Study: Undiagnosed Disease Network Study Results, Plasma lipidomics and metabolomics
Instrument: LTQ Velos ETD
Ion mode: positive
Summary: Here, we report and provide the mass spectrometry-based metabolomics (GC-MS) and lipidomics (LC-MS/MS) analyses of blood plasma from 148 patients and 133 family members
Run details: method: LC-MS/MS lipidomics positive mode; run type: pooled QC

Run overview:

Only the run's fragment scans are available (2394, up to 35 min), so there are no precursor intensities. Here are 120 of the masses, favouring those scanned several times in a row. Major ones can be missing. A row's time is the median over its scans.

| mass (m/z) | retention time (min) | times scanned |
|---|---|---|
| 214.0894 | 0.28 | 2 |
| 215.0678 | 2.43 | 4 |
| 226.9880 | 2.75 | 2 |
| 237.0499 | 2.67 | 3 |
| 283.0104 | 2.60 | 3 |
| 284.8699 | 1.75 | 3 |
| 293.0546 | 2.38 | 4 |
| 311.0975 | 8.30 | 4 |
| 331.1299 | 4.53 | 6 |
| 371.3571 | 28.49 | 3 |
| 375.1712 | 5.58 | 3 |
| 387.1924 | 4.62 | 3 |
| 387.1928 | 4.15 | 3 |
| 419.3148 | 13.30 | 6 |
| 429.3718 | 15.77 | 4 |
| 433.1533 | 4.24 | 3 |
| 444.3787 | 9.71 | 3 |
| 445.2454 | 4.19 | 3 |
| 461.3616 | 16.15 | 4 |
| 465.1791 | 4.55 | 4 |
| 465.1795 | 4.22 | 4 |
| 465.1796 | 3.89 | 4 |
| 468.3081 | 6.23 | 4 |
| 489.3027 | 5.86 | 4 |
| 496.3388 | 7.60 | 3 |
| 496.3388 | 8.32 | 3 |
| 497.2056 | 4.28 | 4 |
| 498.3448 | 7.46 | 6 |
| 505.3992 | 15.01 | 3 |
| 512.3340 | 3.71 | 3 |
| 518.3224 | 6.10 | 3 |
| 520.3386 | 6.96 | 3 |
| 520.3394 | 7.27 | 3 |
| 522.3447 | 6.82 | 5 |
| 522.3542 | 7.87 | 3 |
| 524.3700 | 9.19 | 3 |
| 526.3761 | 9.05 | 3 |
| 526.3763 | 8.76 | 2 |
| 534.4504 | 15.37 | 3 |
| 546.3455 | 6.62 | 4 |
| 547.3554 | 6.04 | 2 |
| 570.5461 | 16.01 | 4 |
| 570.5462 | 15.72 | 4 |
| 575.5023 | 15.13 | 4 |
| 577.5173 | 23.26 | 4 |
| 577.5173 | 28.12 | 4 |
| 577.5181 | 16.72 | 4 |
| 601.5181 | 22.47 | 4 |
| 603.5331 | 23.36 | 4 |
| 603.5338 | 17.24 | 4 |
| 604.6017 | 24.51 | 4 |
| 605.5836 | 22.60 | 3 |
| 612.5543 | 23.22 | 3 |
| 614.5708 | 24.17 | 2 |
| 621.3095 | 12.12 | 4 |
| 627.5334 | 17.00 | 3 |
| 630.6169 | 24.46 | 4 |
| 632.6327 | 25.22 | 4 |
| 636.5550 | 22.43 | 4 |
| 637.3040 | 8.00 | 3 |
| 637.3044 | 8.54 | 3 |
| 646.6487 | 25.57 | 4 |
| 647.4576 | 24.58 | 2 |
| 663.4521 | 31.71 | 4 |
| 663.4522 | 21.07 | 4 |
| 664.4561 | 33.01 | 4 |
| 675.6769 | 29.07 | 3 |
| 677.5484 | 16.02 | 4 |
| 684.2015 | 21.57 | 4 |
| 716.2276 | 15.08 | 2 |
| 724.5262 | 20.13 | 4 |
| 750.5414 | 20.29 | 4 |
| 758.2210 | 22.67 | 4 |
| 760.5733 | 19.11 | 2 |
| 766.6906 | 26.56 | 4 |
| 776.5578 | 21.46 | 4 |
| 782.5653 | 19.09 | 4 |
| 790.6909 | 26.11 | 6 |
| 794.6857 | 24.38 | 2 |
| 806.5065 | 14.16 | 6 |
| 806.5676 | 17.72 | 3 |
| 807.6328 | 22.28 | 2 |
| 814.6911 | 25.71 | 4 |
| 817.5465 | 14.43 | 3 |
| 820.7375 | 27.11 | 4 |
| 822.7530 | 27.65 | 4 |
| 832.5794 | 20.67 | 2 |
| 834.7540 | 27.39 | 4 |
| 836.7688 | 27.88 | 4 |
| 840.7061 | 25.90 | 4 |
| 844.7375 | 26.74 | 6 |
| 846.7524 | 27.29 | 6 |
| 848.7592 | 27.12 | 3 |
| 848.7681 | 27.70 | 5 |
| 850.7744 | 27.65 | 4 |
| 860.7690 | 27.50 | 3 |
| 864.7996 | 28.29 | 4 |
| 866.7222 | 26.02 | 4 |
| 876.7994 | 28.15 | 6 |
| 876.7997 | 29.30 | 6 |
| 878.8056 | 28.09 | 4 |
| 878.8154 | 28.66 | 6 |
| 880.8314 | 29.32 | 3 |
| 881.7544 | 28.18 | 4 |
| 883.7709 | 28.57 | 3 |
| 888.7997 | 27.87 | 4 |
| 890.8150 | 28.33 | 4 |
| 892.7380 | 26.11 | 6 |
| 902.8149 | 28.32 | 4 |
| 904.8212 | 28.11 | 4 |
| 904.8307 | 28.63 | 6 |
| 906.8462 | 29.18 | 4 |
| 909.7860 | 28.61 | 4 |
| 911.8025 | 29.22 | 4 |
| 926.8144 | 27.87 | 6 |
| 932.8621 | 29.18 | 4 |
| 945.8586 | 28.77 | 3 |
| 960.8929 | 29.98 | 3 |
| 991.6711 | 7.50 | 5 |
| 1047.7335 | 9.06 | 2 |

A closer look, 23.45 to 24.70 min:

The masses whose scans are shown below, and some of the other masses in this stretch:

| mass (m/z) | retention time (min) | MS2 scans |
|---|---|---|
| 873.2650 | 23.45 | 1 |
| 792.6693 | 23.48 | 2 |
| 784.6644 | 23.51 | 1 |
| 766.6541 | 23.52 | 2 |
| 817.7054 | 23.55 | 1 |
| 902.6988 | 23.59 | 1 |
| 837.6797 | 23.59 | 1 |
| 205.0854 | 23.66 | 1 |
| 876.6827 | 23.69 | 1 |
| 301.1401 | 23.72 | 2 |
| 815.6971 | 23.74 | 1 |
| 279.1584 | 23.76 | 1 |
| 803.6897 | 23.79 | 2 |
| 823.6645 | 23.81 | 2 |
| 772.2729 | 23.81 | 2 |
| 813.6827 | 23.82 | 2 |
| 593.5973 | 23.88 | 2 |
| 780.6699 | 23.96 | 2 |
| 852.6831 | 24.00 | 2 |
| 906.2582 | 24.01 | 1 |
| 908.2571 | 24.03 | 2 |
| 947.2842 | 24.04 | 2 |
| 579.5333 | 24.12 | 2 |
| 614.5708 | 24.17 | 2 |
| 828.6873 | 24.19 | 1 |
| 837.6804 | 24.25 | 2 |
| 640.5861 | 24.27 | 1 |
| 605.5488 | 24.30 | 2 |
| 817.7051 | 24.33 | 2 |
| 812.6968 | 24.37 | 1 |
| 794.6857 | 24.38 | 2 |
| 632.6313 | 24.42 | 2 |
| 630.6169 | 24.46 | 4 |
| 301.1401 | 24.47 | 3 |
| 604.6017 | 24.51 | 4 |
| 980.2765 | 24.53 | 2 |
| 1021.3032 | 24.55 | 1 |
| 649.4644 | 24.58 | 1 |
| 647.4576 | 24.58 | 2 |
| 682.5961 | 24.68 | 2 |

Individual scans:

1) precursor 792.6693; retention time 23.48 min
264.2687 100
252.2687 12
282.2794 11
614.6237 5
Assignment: Likely the lipid HexCer 42:2;O2 (C48H91NO8, [M+H-H2O]+). Estimated probability 0.82.
Peak formulas, by exact mass:
- m/z 252.2687 C17H34N+
- m/z 264.2687 C18H34N+
- m/z 282.2794 C18H36NO+
- m/z 614.6237 C42H80NO+

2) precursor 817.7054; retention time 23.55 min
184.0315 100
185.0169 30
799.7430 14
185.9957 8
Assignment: Tentatively the lipid SM 42:1;O2 (C47H95N2O6P, [M+H]+). The selected precursor is its M+2 isotope peak. Estimated probability 0.55.

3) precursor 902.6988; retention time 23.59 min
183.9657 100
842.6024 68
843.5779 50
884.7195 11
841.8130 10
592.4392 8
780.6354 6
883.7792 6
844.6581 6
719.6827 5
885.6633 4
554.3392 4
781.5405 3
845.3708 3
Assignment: Best ion formula, uncertain: C54H97NO7P+. A better scan would help confirm this.

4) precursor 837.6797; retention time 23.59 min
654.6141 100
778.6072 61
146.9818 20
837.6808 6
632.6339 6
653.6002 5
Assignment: Likely the lipid SM 42:1;O2 (C47H95N2O6P, [M+Na]+). Estimated probability 0.87.
Peak formulas, by exact mass:
- m/z 146.9818 C2H5NaO4P+
- m/z 654.6141 C42H81NNaO2+
- m/z 778.6072 C44H86NNaO6P+
- m/z 837.6808 C47H95N2NaO6P+ (precursor)

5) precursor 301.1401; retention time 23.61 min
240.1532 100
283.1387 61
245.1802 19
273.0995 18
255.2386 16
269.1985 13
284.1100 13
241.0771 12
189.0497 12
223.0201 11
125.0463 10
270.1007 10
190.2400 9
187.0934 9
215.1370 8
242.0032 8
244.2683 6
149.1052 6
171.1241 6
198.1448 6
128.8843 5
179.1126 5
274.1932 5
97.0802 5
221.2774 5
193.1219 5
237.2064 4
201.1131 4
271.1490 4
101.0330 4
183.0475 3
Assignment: Composition C16H22NaO4+; not identified further. This ion alone may not settle the call.

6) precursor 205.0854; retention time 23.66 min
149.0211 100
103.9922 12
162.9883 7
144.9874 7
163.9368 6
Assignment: C12H13O3+; most likely C12H12O3 as [M+H]+. No structure assigned. Some main peaks are unassigned, so the spectrum may be mixed.

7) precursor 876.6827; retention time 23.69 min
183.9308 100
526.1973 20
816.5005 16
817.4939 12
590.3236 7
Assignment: Best ion formula, uncertain: C52H95NO7P+. A better scan would help confirm this. Some main peaks are unassigned, so the spectrum may be mixed.

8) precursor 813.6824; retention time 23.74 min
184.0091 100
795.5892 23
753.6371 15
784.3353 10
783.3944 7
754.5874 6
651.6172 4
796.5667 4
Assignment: Best ion formula, uncertain: C47H94N2O6P+. A better scan would help confirm this. Some main peaks are unassigned, so the spectrum may be mixed.

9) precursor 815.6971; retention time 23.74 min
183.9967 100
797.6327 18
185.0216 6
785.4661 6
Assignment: Best ion formula, uncertain: C47H96N2O6P+. A better scan would help confirm this. Some main peaks are unassigned, so the spectrum may be mixed.

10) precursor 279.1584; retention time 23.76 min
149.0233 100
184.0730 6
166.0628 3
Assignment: C16H23O4+; most likely C16H22O4 as [M+H]+. No structure assigned. Estimated probability 0.89. Class: Benzene and substituted derivatives.
Ranked candidates for C16H22O4 [M+H]+:
- Dibutyl phthalate, CCCCOC(=O)c1ccccc1C(=O)OCCCC: 29%
- Diisobutyl phthalate, CC(C)COC(=O)c1ccccc1C(=O)OCC(C)C: 7%
- Octyl hydrogen phthalate, CCCCCCCCOC(=O)c1ccccc1C(=O)O: 7%
- other: 57%
Peak formulas, by exact mass:
- m/z 149.0233 C8H5O3+

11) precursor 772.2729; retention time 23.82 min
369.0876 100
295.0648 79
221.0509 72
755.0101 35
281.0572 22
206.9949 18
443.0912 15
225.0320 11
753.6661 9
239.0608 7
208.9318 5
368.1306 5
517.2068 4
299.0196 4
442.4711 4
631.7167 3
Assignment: Likely siloxane background ion. A better scan would help confirm this. Estimated probability 0.93.

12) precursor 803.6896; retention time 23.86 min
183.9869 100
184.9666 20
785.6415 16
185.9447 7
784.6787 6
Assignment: Best ion formula, uncertain: C46H94N2O6P+. The selected precursor is its M+2 isotope peak.

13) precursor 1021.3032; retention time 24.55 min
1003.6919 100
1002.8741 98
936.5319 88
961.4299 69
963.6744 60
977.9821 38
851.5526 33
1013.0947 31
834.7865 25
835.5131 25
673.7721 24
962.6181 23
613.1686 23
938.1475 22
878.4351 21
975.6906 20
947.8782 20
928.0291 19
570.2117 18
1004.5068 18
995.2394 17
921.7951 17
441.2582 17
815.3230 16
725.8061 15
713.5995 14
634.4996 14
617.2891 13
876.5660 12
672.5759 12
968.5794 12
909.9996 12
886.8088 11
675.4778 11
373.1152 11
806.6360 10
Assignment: Best ion formula, uncertain: C47H54N2NaO22+. This ion alone may not settle the call.

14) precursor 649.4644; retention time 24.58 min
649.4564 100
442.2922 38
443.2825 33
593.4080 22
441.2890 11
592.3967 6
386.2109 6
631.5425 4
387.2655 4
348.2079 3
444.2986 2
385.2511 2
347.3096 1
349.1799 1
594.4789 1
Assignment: Best ion formula, uncertain: C42H64O3P+. The selected precursor is its M+2 isotope peak.

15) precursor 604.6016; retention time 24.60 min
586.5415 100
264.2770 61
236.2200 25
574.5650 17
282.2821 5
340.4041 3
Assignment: Composition C40H78NO2+; not identified further. A better scan would help confirm this. Some main peaks are unassigned, so the spectrum may be mixed.

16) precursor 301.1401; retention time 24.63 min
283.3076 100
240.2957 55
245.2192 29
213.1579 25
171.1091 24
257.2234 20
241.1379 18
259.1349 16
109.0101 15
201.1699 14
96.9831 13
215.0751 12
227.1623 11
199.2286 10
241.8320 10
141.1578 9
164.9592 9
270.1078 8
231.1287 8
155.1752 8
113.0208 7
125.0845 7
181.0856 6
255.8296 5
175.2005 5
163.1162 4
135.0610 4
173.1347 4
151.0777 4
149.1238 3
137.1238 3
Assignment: Best ion formula, uncertain: C16H22NaO4+. A better scan would help confirm this.

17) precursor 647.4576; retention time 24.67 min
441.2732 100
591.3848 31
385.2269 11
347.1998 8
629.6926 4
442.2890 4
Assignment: Composition C42H64O3P+; not identified further. A better scan would help confirm this.

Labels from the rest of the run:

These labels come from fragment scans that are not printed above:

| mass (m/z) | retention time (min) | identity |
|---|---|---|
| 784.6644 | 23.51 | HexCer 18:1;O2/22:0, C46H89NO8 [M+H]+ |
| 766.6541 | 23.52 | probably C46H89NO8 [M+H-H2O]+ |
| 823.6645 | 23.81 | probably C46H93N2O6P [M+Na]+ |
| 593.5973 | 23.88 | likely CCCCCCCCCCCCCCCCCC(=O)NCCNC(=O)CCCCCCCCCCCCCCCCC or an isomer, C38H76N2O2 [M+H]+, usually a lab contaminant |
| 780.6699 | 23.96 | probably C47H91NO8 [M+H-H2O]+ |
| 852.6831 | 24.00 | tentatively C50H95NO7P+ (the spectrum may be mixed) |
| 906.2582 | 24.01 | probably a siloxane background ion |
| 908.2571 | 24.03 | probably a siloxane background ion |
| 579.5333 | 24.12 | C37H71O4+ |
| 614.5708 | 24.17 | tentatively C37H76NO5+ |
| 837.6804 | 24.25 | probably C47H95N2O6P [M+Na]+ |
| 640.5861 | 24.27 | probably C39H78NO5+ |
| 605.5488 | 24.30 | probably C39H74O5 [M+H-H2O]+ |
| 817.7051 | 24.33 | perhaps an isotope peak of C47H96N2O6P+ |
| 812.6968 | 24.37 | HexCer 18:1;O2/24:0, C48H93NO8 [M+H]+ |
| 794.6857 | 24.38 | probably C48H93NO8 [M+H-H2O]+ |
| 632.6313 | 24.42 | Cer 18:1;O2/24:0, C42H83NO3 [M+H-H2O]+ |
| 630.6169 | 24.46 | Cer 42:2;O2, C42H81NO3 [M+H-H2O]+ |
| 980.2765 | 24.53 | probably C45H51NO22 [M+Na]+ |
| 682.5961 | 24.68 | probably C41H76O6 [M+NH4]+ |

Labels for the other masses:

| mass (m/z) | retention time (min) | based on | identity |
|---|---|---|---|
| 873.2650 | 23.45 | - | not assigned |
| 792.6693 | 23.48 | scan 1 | likely HexCer 42:2;O2, C48H91NO8 [M+H-H2O]+ |
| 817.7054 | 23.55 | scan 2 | perhaps an isotope peak of C47H96N2O6P+ |
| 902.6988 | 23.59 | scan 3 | tentatively C54H97NO7P+ |
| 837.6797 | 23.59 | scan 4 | likely SM 42:1;O2, C47H95N2O6P [M+Na]+ |
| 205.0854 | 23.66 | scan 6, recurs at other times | probably C12H12O3 [M+H]+ (the spectrum may be mixed) (perhaps background, or a peak's tail) |
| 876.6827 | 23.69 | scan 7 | tentatively C52H95NO7P+ (the spectrum may be mixed) |
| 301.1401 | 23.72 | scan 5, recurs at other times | probably C16H22NaO4+ (perhaps background, or a peak's tail) |
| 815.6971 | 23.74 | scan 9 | tentatively C47H96N2O6P+ (the spectrum may be mixed) |
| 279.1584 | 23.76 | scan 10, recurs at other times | probably C16H22O4 [M+H]+ (perhaps background, or a peak's tail) |
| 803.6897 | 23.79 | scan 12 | perhaps an isotope peak of C46H94N2O6P+ |
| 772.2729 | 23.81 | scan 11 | probably a siloxane background ion |
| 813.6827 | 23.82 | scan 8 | tentatively C47H94N2O6P+ (the spectrum may be mixed) |
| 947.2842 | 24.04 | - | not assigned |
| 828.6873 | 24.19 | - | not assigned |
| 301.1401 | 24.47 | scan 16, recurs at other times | tentatively C16H22NaO4+ (perhaps background, or a peak's tail) |
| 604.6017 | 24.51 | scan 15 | probably C40H78NO2+ (the spectrum may be mixed) |
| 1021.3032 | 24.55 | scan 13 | tentatively C47H54N2NaO22+ |
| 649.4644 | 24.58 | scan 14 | perhaps an isotope peak of C42H64O3P+ |
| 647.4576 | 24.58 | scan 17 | probably C42H64O3P+ |